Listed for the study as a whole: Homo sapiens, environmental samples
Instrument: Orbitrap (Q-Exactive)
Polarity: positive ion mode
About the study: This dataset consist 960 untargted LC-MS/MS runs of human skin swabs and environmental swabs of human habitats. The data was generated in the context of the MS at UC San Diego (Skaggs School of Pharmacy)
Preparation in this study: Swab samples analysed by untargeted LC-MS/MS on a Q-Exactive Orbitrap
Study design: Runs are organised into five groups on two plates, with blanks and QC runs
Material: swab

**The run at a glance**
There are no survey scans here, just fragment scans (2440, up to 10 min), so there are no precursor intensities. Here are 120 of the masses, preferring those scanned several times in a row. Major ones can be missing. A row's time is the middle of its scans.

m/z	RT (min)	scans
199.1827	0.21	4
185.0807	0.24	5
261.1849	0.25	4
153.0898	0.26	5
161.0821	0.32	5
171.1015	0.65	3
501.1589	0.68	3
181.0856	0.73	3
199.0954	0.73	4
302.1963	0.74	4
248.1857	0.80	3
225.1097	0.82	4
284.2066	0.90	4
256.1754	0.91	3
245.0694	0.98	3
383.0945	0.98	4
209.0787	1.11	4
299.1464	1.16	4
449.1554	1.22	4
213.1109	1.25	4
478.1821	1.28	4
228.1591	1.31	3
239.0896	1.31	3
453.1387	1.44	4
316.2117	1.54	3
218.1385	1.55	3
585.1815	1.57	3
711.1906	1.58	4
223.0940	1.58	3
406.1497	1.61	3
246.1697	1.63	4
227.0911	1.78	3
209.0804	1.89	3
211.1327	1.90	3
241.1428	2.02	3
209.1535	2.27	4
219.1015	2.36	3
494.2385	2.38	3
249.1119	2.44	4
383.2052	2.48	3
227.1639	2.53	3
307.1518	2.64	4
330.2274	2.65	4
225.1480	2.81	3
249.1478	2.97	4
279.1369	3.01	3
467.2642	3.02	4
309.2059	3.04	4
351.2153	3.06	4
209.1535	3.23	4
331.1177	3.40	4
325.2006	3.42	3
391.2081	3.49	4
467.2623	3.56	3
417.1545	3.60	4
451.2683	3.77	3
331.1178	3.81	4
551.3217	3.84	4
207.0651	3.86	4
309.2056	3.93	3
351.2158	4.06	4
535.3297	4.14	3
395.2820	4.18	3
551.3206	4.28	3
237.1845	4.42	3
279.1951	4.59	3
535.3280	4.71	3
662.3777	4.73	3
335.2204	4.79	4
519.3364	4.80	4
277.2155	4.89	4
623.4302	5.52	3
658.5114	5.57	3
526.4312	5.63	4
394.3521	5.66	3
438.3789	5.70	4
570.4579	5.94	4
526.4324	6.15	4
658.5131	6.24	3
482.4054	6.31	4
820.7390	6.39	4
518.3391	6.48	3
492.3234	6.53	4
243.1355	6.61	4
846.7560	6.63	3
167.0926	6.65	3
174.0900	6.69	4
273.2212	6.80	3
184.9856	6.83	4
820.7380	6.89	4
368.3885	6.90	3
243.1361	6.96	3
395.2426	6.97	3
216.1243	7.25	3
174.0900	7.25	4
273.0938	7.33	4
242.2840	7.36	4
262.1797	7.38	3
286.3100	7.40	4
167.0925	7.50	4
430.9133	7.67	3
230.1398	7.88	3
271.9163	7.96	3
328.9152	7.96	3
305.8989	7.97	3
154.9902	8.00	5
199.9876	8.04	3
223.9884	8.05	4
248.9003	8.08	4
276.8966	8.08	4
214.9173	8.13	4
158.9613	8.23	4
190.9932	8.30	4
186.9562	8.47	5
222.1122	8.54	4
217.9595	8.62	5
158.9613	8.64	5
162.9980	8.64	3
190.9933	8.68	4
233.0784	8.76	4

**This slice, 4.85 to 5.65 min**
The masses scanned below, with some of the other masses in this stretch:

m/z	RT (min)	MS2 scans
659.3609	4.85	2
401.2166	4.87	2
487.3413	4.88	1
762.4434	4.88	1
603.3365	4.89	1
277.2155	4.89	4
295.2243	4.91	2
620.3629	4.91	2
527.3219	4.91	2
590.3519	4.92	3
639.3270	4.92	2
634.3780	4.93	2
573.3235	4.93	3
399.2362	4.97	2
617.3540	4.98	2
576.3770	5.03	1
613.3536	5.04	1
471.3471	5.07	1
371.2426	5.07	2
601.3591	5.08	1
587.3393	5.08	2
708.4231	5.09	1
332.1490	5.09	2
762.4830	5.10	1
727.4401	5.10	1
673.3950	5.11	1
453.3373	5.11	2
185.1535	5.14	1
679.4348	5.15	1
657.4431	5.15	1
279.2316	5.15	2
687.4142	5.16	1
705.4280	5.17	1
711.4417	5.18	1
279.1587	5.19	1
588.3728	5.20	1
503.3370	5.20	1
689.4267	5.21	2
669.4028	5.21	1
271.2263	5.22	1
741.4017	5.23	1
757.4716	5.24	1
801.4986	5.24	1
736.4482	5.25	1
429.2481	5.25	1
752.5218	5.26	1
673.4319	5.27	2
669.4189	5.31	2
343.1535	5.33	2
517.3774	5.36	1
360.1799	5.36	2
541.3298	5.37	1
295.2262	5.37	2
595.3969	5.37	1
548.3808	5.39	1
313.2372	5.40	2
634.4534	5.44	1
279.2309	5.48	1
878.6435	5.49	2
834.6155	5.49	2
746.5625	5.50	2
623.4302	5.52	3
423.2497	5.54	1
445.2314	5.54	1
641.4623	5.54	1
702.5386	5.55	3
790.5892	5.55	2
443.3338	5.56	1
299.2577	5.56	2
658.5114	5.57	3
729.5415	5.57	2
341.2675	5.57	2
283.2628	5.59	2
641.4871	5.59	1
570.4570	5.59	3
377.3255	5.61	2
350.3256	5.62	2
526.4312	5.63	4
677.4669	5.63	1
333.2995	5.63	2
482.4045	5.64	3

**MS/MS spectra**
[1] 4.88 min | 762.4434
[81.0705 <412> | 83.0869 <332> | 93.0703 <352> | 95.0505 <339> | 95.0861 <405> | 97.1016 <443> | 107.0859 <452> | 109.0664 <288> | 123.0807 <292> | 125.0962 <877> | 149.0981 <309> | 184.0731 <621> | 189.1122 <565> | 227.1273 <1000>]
Small ions: 107.0859 C8H11+, 97.1016 C7H13+, 95.0861 C7H11+, 93.0703 C7H9+, 81.0705 C6H9+.

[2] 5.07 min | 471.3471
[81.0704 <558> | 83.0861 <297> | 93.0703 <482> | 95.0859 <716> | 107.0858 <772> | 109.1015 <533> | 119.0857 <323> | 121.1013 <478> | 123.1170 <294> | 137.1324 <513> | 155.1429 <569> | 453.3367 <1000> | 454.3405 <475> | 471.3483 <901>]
Composition C30H47O4+; not identified further.
Fragment ions:
- 471.3483 C30H47O4+ precursor
- 453.3367 C30H45O3+ (H2O lost)
- 155.1429 C10H19O+
- 137.1324 C10H17+
- 123.1170 C9H15+
- 119.0857 C9H11+
- 109.1015 C8H13+
- 107.0858 C8H11+
- 95.0859 C7H11+
- 93.0703 C7H9+
- 83.0861 C6H11+
- 81.0704 C6H9+

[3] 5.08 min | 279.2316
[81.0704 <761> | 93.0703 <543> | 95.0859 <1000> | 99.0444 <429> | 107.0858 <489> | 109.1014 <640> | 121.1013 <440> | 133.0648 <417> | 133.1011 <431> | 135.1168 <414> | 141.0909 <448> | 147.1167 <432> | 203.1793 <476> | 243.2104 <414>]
Composition C18H31O2+; not identified further. Class: Fatty Acyls.
Fragment ions:
- 243.2104 C18H27+ (2 H2O lost)
- 203.1793 C15H23+ (C3H8O2 lost)
- 147.1167 C11H15+ (C7H16O2 lost)
- 141.0909 C8H13O2+ (C10H18 lost)
- 135.1168 C10H15+ (C8H16O2 lost)
- 133.0648 C9H9O+
- 109.1014 C8H13+ (C10H18O2 lost)
- 107.0858 C8H11+ (C10H20O2 lost)
- 99.0444 C5H7O2+ (C13H24 lost)
- 95.0859 C7H11+ (C11H20O2 lost)
- 93.0703 C7H9+ (C11H22O2 lost)
- 81.0704 C6H9+ (C12H22O2 lost)

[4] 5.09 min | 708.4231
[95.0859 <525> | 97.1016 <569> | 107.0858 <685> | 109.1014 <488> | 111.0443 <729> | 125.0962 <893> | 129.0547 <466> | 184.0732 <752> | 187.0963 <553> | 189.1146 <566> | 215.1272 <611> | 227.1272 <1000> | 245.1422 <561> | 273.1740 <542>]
Small ions: 129.0547 C6H9O3+, 111.0443 C6H7O2+, 109.1014 C8H13+, 107.0858 C8H11+, 97.1016 C7H13+, 95.0859 C7H11+.

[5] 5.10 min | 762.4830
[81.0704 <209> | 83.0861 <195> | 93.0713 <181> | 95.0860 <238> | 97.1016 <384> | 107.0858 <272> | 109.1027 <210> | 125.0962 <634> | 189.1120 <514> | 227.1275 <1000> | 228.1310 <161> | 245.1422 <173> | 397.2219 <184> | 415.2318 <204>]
Small ions: 107.0858 C8H11+, 97.1016 C7H13+, 95.0860 C7H11+, 83.0861 C6H11+, 81.0704 C6H9+.

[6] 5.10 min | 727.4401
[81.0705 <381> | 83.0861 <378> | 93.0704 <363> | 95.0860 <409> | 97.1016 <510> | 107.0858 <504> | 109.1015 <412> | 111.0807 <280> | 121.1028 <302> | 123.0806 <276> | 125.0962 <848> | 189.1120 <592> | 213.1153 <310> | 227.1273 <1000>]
Candidate ion formulas, none certain: C42H63O10+, score 0.57. If right, neutral C42H62O10, [M+H]+. Under C42H63O10+: fragment formulas: 227.1273 C12H19O4+, 189.1120 C9H17O4+, 111.0807 C7H11O+, 109.1015 C8H13+, 107.0858 C8H11+, 97.1016 C7H13+, 95.0860 C7H11+, 93.0704 C7H9+, 83.0861 C6H11+, 81.0705 C6H9+.

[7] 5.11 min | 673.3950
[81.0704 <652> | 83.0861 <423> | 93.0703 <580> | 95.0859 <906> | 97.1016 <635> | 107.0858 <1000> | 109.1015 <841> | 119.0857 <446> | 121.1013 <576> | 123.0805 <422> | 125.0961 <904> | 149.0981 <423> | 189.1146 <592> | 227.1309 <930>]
Composition C38H57O10+; not identified further.
Fragment ions:
- 119.0857 C9H11+
- 109.1015 C8H13+
- 107.0858 C8H11+
- 97.1016 C7H13+
- 95.0859 C7H11+
- 93.0703 C7H9+
- 83.0861 C6H11+
- 81.0704 C6H9+

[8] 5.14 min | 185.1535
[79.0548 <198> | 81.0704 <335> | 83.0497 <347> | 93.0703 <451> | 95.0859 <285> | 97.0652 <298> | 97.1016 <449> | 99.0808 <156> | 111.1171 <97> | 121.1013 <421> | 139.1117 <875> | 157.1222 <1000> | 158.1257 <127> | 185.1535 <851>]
Composition C11H21O2+; not identified further.
Fragment ions:
- 185.1535 C11H21O2+ precursor
- 157.1222 C9H17O2+ (C2H4 lost)
- 139.1117 C9H15O+ (C2H6O lost)
- 111.1171 C8H15+ (C3H6O2 lost)
- 99.0808 C6H11O+ (C5H10O lost)
- 97.1016 C7H13+ (C4H8O2 lost)
- 97.0652 C6H9O+ (C5H12O lost)
- 95.0859 C7H11+ (C4H10O2 lost)
- 93.0703 C7H9+
- 83.0497 C5H7O+ (C6H14O lost)
- 81.0704 C6H9+ (C5H12O2 lost)
- 79.0548 C6H7+

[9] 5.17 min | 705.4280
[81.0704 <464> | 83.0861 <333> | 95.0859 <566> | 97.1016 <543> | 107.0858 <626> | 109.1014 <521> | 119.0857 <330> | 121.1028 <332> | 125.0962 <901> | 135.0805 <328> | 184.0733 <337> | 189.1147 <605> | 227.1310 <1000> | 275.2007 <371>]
Small ions: 119.0857 C9H11+, 109.1014 C8H13+, 107.0858 C8H11+, 97.1016 C7H13+, 95.0859 C7H11+, 83.0861 C6H11+, 81.0704 C6H9+.

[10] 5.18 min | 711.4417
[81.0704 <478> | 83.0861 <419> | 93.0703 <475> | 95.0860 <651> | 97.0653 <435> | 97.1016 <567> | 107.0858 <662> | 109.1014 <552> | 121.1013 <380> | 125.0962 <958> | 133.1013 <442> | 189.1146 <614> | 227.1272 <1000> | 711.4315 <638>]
Small ions: 109.1014 C8H13+, 107.0858 C8H11+, 97.1016 C7H13+, 97.0653 C6H9O+, 95.0860 C7H11+, 93.0703 C7H9+, 83.0861 C6H11+, 81.0704 C6H9+. Candidate ion formulas, none certain: C37H63N2O11+, score 0.21.

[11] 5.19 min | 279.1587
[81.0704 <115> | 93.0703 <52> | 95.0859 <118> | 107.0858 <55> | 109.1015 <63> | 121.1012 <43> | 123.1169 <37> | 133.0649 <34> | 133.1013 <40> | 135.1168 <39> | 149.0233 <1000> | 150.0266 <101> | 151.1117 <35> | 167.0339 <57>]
Likely formula C16H22O4 ([M+H]+, ion C16H23O4+). Class: Benzene and substituted derivatives.
Fragment ions:
- 167.0339 C8H7O4+ (C8H16 lost)
- 149.0233 C8H5O3+ (C8H18O lost)
- 109.1015 C8H13+ (C8H10O4 lost)
- 107.0858 C8H11+ (C8H12O4 lost)
- 95.0859 C7H11+ (C9H12O4 lost)
- 93.0703 C7H9+ (C9H14O4 lost)
- 81.0704 C6H9+ (C10H14O4 lost)
Structure candidates for C16H22O4 [M+H]+, most likely first:
- Diisobutyl phthalate, CC(C)COC(=O)c1ccccc1C(=O)OCC(C)C: 0.13
- Di-tert-butyl phthalate, CC(C)(C)OC(=O)c1ccccc1C(=O)OC(C)(C)C: 0.06
- Dibutyl phthalate, CCCCOC(=O)c1ccccc1C(=O)OCCCC: 0.06
- di-sec-butyl phthalate, CCC(C)OC(=O)c1ccccc1C(=O)OC(C)CC: 0.05
- MEHP, CCCCC(CC)COC(=O)c1ccccc1C(=O)O: 0.03
- not listed: 0.67

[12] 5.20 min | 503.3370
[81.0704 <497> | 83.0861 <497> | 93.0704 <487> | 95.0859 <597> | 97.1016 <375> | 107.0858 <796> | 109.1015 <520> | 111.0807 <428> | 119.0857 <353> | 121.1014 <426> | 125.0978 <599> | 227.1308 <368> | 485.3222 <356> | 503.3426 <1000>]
Small ions: 119.0857 C9H11+, 111.0807 C7H11O+, 109.1015 C8H13+, 107.0858 C8H11+, 97.1016 C7H13+, 95.0859 C7H11+, 93.0704 C7H9+, 83.0861 C6H11+, 81.0704 C6H9+.

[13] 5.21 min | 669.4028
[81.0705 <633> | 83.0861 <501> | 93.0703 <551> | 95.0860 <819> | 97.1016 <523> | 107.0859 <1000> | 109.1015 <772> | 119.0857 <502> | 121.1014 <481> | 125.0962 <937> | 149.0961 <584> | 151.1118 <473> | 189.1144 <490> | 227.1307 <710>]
Small ions: 151.1118 C10H15O+, 119.0857 C9H11+, 109.1015 C8H13+, 107.0859 C8H11+, 97.1016 C7H13+, 95.0860 C7H11+, 93.0703 C7H9+, 83.0861 C6H11+, 81.0705 C6H9+.

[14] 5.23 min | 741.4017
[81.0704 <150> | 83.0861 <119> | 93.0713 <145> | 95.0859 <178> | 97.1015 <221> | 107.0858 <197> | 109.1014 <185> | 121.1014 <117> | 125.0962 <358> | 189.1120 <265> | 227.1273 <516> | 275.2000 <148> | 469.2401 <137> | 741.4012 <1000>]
Small ions: 109.1014 C8H13+, 107.0858 C8H11+, 97.1015 C7H13+, 95.0859 C7H11+, 83.0861 C6H11+, 81.0704 C6H9+.

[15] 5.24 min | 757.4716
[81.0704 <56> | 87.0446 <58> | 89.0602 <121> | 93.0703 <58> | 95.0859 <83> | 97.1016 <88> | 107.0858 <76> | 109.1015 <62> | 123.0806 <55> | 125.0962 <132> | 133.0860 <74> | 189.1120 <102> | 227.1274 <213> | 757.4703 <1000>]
Tentative composition C38H70NaO13+. This ion alone may not settle the call.
Fragment ions:
- 757.4703 C38H70NaO13+ precursor
- 227.1274 C12H19O4+
- 189.1120 C9H17O4+
- 109.1015 C8H13+
- 107.0858 C8H11+
- 97.1016 C7H13+
- 95.0859 C7H11+
- 93.0703 C7H9+
- 89.0602 C4H9O2+
- 87.0446 C4H7O2+
- 81.0704 C6H9+

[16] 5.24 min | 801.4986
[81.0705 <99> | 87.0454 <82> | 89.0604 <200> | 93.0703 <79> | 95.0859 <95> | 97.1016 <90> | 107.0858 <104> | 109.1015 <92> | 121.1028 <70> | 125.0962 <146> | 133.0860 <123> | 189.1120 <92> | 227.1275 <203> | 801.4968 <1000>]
Likely formula C40H74O14 ([M+Na]+, ion C40H74NaO14+). This ion alone may not settle the call.
Fragment ions:
- 801.4968 C40H74NaO14+ precursor
- 227.1275 C12H19O4+
- 189.1120 C9H17O4+
- 109.1015 C8H13+
- 107.0858 C8H11+
- 97.1016 C7H13+
- 95.0859 C7H11+
- 93.0703 C7H9+
- 89.0604 C4H9O2+
- 81.0705 C6H9+

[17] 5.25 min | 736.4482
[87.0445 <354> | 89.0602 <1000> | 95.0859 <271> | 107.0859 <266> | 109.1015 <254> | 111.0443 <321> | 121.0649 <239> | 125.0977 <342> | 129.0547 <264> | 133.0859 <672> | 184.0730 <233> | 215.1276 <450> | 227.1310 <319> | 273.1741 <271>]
Small ions: 129.0547 C6H9O3+, 121.0649 C8H9O+, 111.0443 C6H7O2+, 109.1015 C8H13+, 107.0859 C8H11+, 95.0859 C7H11+, 89.0602 C4H9O2+, 87.0445 C4H7O2+. Possible markers: 89.0602 (polyethylene glycol unit). Candidate ion formulas, none certain: C36H66NO14+, score 0.21.

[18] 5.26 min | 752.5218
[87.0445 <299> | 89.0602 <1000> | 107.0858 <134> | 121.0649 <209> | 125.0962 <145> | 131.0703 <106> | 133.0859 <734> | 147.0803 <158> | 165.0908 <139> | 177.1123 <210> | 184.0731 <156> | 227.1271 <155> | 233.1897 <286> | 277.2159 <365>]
Small ions: 131.0703 C6H11O3+, 121.0649 C8H9O+, 107.0858 C8H11+, 89.0602 C4H9O2+, 87.0445 C4H7O2+. Possible markers: 89.0602 (polyethylene glycol unit).

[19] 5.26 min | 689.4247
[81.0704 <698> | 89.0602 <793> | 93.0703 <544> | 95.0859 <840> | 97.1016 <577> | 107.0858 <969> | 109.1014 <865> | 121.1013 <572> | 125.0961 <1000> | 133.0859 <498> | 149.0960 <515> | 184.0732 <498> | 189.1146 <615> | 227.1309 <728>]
Small ions: 109.1014 C8H13+, 107.0858 C8H11+, 97.1016 C7H13+, 95.0859 C7H11+, 93.0703 C7H9+, 89.0602 C4H9O2+, 81.0704 C6H9+. Possible markers: 89.0602 (polyethylene glycol unit).

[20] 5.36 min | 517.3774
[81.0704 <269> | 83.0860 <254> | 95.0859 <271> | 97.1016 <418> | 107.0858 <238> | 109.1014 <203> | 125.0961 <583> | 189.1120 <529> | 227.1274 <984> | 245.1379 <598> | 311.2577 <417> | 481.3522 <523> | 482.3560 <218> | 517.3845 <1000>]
Small ions: 109.1014 C8H13+, 107.0858 C8H11+, 97.1016 C7H13+, 95.0859 C7H11+, 83.0860 C6H11+, 81.0704 C6H9+.

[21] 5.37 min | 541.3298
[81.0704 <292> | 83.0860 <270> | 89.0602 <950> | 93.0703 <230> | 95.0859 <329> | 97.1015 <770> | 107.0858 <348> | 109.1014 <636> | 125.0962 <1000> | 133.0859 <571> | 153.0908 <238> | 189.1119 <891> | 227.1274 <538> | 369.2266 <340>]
Candidate ion formulas, none certain: C28H49N2O6S+, score 0.58; C29H50O7P+, score 0.10. Under C28H49N2O6S+: assigned ions: 369.2266 C20H33O6+, 227.1274 C12H19O4+, 189.1119 C9H17O4+, 109.1014 C8H13+, 107.0858 C8H11+, 97.1015 C7H13+, 95.0859 C7H11+, 93.0703 C7H9+, 83.0860 C6H11+, 81.0704 C6H9+.

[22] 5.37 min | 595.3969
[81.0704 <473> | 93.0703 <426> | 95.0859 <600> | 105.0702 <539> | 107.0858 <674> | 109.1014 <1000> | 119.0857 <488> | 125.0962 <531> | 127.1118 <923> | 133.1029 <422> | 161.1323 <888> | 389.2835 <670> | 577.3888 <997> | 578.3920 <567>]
Precursor loses H2O to 577.3888. Small ions: 161.1323 C12H17+, 127.1118 C8H15O+, 119.0857 C9H11+, 109.1014 C8H13+, 107.0858 C8H11+, 105.0702 C8H9+, 95.0859 C7H11+, 93.0703 C7H9+, 81.0704 C6H9+. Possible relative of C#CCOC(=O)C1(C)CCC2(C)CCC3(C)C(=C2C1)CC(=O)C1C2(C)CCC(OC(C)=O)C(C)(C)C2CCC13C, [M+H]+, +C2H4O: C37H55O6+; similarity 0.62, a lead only.

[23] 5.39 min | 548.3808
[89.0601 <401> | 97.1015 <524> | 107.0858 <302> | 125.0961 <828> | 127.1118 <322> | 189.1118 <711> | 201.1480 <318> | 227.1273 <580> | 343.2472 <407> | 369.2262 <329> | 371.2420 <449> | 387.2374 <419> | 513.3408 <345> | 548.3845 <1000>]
Small ions: 127.1118 C8H15O+, 107.0858 C8H11+, 97.1015 C7H13+, 89.0601 C4H9O2+. Possible markers: 89.0601 (polyethylene glycol unit). Candidate ion formulas, none certain: C28H54NO9+, score 0.15.

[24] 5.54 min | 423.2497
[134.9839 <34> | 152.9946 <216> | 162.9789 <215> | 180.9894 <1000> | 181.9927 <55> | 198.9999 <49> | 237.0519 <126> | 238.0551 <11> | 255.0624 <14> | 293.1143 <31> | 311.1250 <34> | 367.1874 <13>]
[M+H]+ of C20H39O7P, probably dibutyl 2-dibutoxyphosphorylbutanedioate, CCCCOC(=O)CC(C(=O)OCCCC)P(=O)(OCCCC)OCCCC.
Fragment ions:
- 237.0519 C8H14O6P+ (C12H26O lost)
- 198.9999 C4H8O7P+
- 180.9894 C4H6O6P+
- 162.9789 C4H4O5P+
- 152.9946 C3H6O5P+
Structure candidates for C20H39O7P [M+H]+, most likely first:
- dibutyl 2-dibutoxyphosphorylbutanedioate, CCCCOC(=O)CC(C(=O)OCCCC)P(=O)(OCCCC)OCCCC: 0.75
- not listed: 0.25

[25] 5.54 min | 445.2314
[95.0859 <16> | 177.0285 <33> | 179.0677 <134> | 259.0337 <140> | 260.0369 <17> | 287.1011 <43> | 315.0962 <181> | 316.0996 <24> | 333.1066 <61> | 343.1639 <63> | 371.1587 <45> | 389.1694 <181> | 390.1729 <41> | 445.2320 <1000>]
Comes out with scan 24, and the two masses fit one molecule, C20H39O7P, as [M+H]+ there and [M+Na]+ here. Tentatively dibutyl 2-dibutoxyphosphorylbutanedioate, CCCCOC(=O)CC(C(=O)OCCCC)P(=O)(OCCCC)OCCCC (C20H39O7P, [M+Na]+). Class: Organic phosphonic acids and derivatives.
Fragment ions:
- 445.2320 C20H39NaO7P+ precursor
- 389.1694 C16H31NaO7P+ (C4H8 lost)
- 371.1587 C16H29NaO6P+ (C4H10O lost)
- 343.1639 C15H29NaO5P+ (C5H10O2 lost)
- 333.1066 C12H23NaO7P+ (C8H16 lost)
- 315.0962 C12H21NaO6P+ (C8H18O lost)
- 287.1011 C11H21NaO5P+ (C9H18O2 lost)
- 259.0337 C8H13NaO6P+ (C12H26O lost)
- 179.0677 C8H12NaO3+
- 177.0285 C4H11NaO4P+
- 95.0859 C7H11+
Structure candidates for C20H39O7P [M+Na]+, most likely first:
- dibutyl 2-dibutoxyphosphorylbutanedioate, CCCCOC(=O)CC(C(=O)OCCCC)P(=O)(OCCCC)OCCCC: 0.52
- CC(C)COC(=O)CC(C(=O)OCC(C)C)P(=O)(OCC(C)C)OCC(C)C (in silico): 0.06
- not listed: 0.42

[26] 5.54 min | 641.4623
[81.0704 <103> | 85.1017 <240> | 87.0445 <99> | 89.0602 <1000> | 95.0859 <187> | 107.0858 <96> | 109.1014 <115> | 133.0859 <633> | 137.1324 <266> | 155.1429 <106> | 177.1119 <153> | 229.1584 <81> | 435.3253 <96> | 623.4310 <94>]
Small ions: 155.1429 C10H19O+, 137.1324 C10H17+, 109.1014 C8H13+, 107.0858 C8H11+, 95.0859 C7H11+, 89.0602 C4H9O2+, 87.0445 C4H7O2+, 85.1017 C6H13+, 81.0704 C6H9+. Possible markers: 89.0602 (polyethylene glycol unit).

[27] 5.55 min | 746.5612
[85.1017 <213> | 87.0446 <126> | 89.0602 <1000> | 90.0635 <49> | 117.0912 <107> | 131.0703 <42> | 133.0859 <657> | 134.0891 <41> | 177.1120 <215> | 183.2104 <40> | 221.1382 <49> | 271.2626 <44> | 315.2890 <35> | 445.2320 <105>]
Tentatively CCCCCCCCCCCCCOCCOCCOCCOCCOCCOCCOCCOCCOCCOCCOCCOCCO or a related isomer (C37H76O13, [M+NH4]+).
Fragment ions:
- 271.2626 C17H35O2+
- 221.1382 C10H21O5+
- 183.2104 C13H27+
- 177.1120 C8H17O4+
- 131.0703 C6H11O3+
- 117.0912 C6H13O2+
- 89.0602 C4H9O2+
- 87.0446 C4H7O2+
- 85.1017 C6H13+
Structure candidates for C37H76O13 [M+NH4]+, most likely first:
- CCCCCCCCCCCCCOCCOCCOCCOCCOCCOCCOCCOCCOCCOCCOCCOCCO: 0.37
- CC(C)CCCCCCCCCCOCCOCCOCCOCCOCCOCCOCCOCCOCCOCCOCCOCCO: 0.04
- not listed: 0.59

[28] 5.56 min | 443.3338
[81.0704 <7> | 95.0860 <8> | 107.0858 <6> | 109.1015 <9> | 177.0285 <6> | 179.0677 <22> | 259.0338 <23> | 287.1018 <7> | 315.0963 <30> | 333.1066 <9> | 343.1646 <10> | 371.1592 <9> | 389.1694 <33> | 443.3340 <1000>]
Composition C23H48NaO6+; not identified further. This ion alone may not settle the call.

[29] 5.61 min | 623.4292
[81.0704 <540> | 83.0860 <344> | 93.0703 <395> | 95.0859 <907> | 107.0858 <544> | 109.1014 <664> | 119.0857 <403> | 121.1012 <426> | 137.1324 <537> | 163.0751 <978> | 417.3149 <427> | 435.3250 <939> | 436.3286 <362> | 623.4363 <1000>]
Candidate ion formulas, none certain: C39H59O6+, score 0.87. If right, neutral C39H58O6, [M+H]+. Under C39H59O6+: assigned ions: 435.3250 C30H43O2+, 417.3149 C30H41O+, 163.0751 C10H11O2+, 137.1324 C10H17+, 119.0857 C9H11+, 109.1014 C8H13+, 107.0858 C8H11+, 95.0859 C7H11+, 93.0703 C7H9+, 83.0860 C6H11+, 81.0704 C6H9+.

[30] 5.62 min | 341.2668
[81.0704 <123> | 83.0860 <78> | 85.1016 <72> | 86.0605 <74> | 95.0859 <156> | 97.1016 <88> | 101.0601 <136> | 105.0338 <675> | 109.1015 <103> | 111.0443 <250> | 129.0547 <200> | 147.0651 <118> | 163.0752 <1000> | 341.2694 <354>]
Tentative composition C20H37O4+. A better scan would help confirm this.
Fragment ions:
- 341.2694 C20H37O4+ precursor
- 163.0752 C10H11O2+
- 147.0651 C6H11O4+ (C14H26 lost)
- 129.0547 C6H9O3+
- 111.0443 C6H7O2+
- 109.1015 C8H13+
- 105.0338 C7H5O+
- 101.0601 C5H9O2+
- 97.1016 C7H13+
- 95.0859 C7H11+
- 85.1016 C6H13+
- 83.0860 C6H11+
- 81.0704 C6H9+

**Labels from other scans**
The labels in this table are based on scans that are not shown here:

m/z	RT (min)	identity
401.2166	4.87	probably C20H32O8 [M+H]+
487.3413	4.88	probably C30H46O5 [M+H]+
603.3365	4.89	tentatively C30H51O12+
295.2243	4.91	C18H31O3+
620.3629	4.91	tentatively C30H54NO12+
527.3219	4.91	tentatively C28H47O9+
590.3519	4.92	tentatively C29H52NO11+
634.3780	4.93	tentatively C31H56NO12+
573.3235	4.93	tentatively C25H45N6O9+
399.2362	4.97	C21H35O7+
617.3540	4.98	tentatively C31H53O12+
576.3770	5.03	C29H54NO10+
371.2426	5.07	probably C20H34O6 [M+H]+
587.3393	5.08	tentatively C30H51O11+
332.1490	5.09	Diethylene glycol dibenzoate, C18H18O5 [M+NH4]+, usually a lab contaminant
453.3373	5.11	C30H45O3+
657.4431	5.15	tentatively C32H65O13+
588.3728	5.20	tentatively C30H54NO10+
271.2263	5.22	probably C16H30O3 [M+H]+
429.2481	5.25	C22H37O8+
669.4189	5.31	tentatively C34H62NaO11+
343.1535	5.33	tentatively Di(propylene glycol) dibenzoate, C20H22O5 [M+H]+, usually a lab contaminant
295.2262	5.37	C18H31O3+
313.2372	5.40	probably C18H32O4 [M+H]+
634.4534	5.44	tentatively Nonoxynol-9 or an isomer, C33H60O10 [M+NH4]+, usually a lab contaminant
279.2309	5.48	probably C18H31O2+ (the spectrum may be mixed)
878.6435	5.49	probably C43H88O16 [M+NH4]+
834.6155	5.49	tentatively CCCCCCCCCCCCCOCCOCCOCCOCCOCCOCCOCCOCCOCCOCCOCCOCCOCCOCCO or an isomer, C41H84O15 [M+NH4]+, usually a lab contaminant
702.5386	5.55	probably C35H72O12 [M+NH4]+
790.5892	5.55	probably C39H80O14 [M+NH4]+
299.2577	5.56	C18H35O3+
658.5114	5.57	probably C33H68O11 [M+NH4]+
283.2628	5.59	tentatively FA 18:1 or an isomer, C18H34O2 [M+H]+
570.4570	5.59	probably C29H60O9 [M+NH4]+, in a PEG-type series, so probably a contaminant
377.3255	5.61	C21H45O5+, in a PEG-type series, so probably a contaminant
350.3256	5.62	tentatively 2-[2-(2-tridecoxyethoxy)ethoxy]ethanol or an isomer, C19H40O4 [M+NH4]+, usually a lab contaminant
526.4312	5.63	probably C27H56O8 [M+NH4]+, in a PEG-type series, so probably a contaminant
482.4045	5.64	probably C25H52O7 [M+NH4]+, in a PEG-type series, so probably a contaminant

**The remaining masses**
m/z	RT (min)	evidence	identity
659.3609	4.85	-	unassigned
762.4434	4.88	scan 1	unassigned
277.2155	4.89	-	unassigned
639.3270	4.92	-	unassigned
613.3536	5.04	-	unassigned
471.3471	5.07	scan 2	C30H47O4+
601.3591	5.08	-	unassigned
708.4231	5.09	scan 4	unassigned
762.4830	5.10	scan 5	unassigned
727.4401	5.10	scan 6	unassigned
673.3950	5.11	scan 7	C38H57O10+
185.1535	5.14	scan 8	C11H21O2+
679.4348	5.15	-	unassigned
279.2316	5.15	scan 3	C18H31O2+
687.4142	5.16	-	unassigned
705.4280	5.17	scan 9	unassigned
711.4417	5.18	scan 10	unassigned
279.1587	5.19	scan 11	probably C16H22O4 [M+H]+
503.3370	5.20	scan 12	unassigned
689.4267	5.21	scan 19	unassigned
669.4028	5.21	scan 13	unassigned
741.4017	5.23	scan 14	unassigned
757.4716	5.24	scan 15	tentatively C38H70NaO13+
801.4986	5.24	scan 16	probably C40H74O14 [M+Na]+
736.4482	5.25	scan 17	unassigned
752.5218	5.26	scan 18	unassigned
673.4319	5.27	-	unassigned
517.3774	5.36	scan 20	unassigned
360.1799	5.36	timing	probably [M+NH4]+ of the molecule that gives 343.1535 (tentatively Di(propylene glycol) dibenzoate), usually a lab contaminant
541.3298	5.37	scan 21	unassigned
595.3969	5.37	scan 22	unassigned
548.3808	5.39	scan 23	unassigned
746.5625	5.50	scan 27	tentatively CCCCCCCCCCCCCOCCOCCOCCOCCOCCOCCOCCOCCOCCOCCOCCOCCO or an isomer, C37H76O13 [M+NH4]+, usually a lab contaminant
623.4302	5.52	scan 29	unassigned
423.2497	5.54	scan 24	likely dibutyl 2-dibutoxyphosphorylbutanedioate, C20H39O7P [M+H]+, usually a lab contaminant
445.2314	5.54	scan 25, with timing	probably [M+Na]+ of the molecule that gives 423.2497 (likely dibutyl 2-dibutoxyphosphorylbutanedioate), usually a lab contaminant
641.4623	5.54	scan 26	unassigned
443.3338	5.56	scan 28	probably C23H48NaO6+
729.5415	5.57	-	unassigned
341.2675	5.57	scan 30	tentatively C20H37O4+
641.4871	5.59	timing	probably [M+H]+ of the molecule that gives 658.5114 (C33H68O11)
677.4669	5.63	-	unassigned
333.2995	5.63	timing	probably [M+H]+ of the molecule that gives 350.3256 (tentatively 2-[2-(2-tridecoxyethoxy)ethoxy]ethanol or an isomer), usually a lab contaminant

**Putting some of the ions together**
- At 5.33 min, 2 masses probably come from one molecule, tentatively Di(propylene glycol) dibenzoate (C20H22O5), usually a lab contaminant: 343.1535 [M+H]+ and 360.1799 [M+NH4]+.
- At 5.54 min, 2 masses probably come from one molecule, likely dibutyl 2-dibutoxyphosphorylbutanedioate (C20H39O7P), usually a lab contaminant: 423.2497 [M+H]+ and 445.2314 [M+Na]+.
- At 5.57 min, 2 masses probably come from one molecule, C33H68O11: 658.5114 [M+NH4]+ and 641.4871 [M+H]+.
- At 5.62 min, 2 masses probably come from one molecule, tentatively 2-[2-(2-tridecoxyethoxy)ethoxy]ethanol or an isomer (C19H40O4), usually a lab contaminant: 350.3256 [M+NH4]+ and 333.2995 [M+H]+.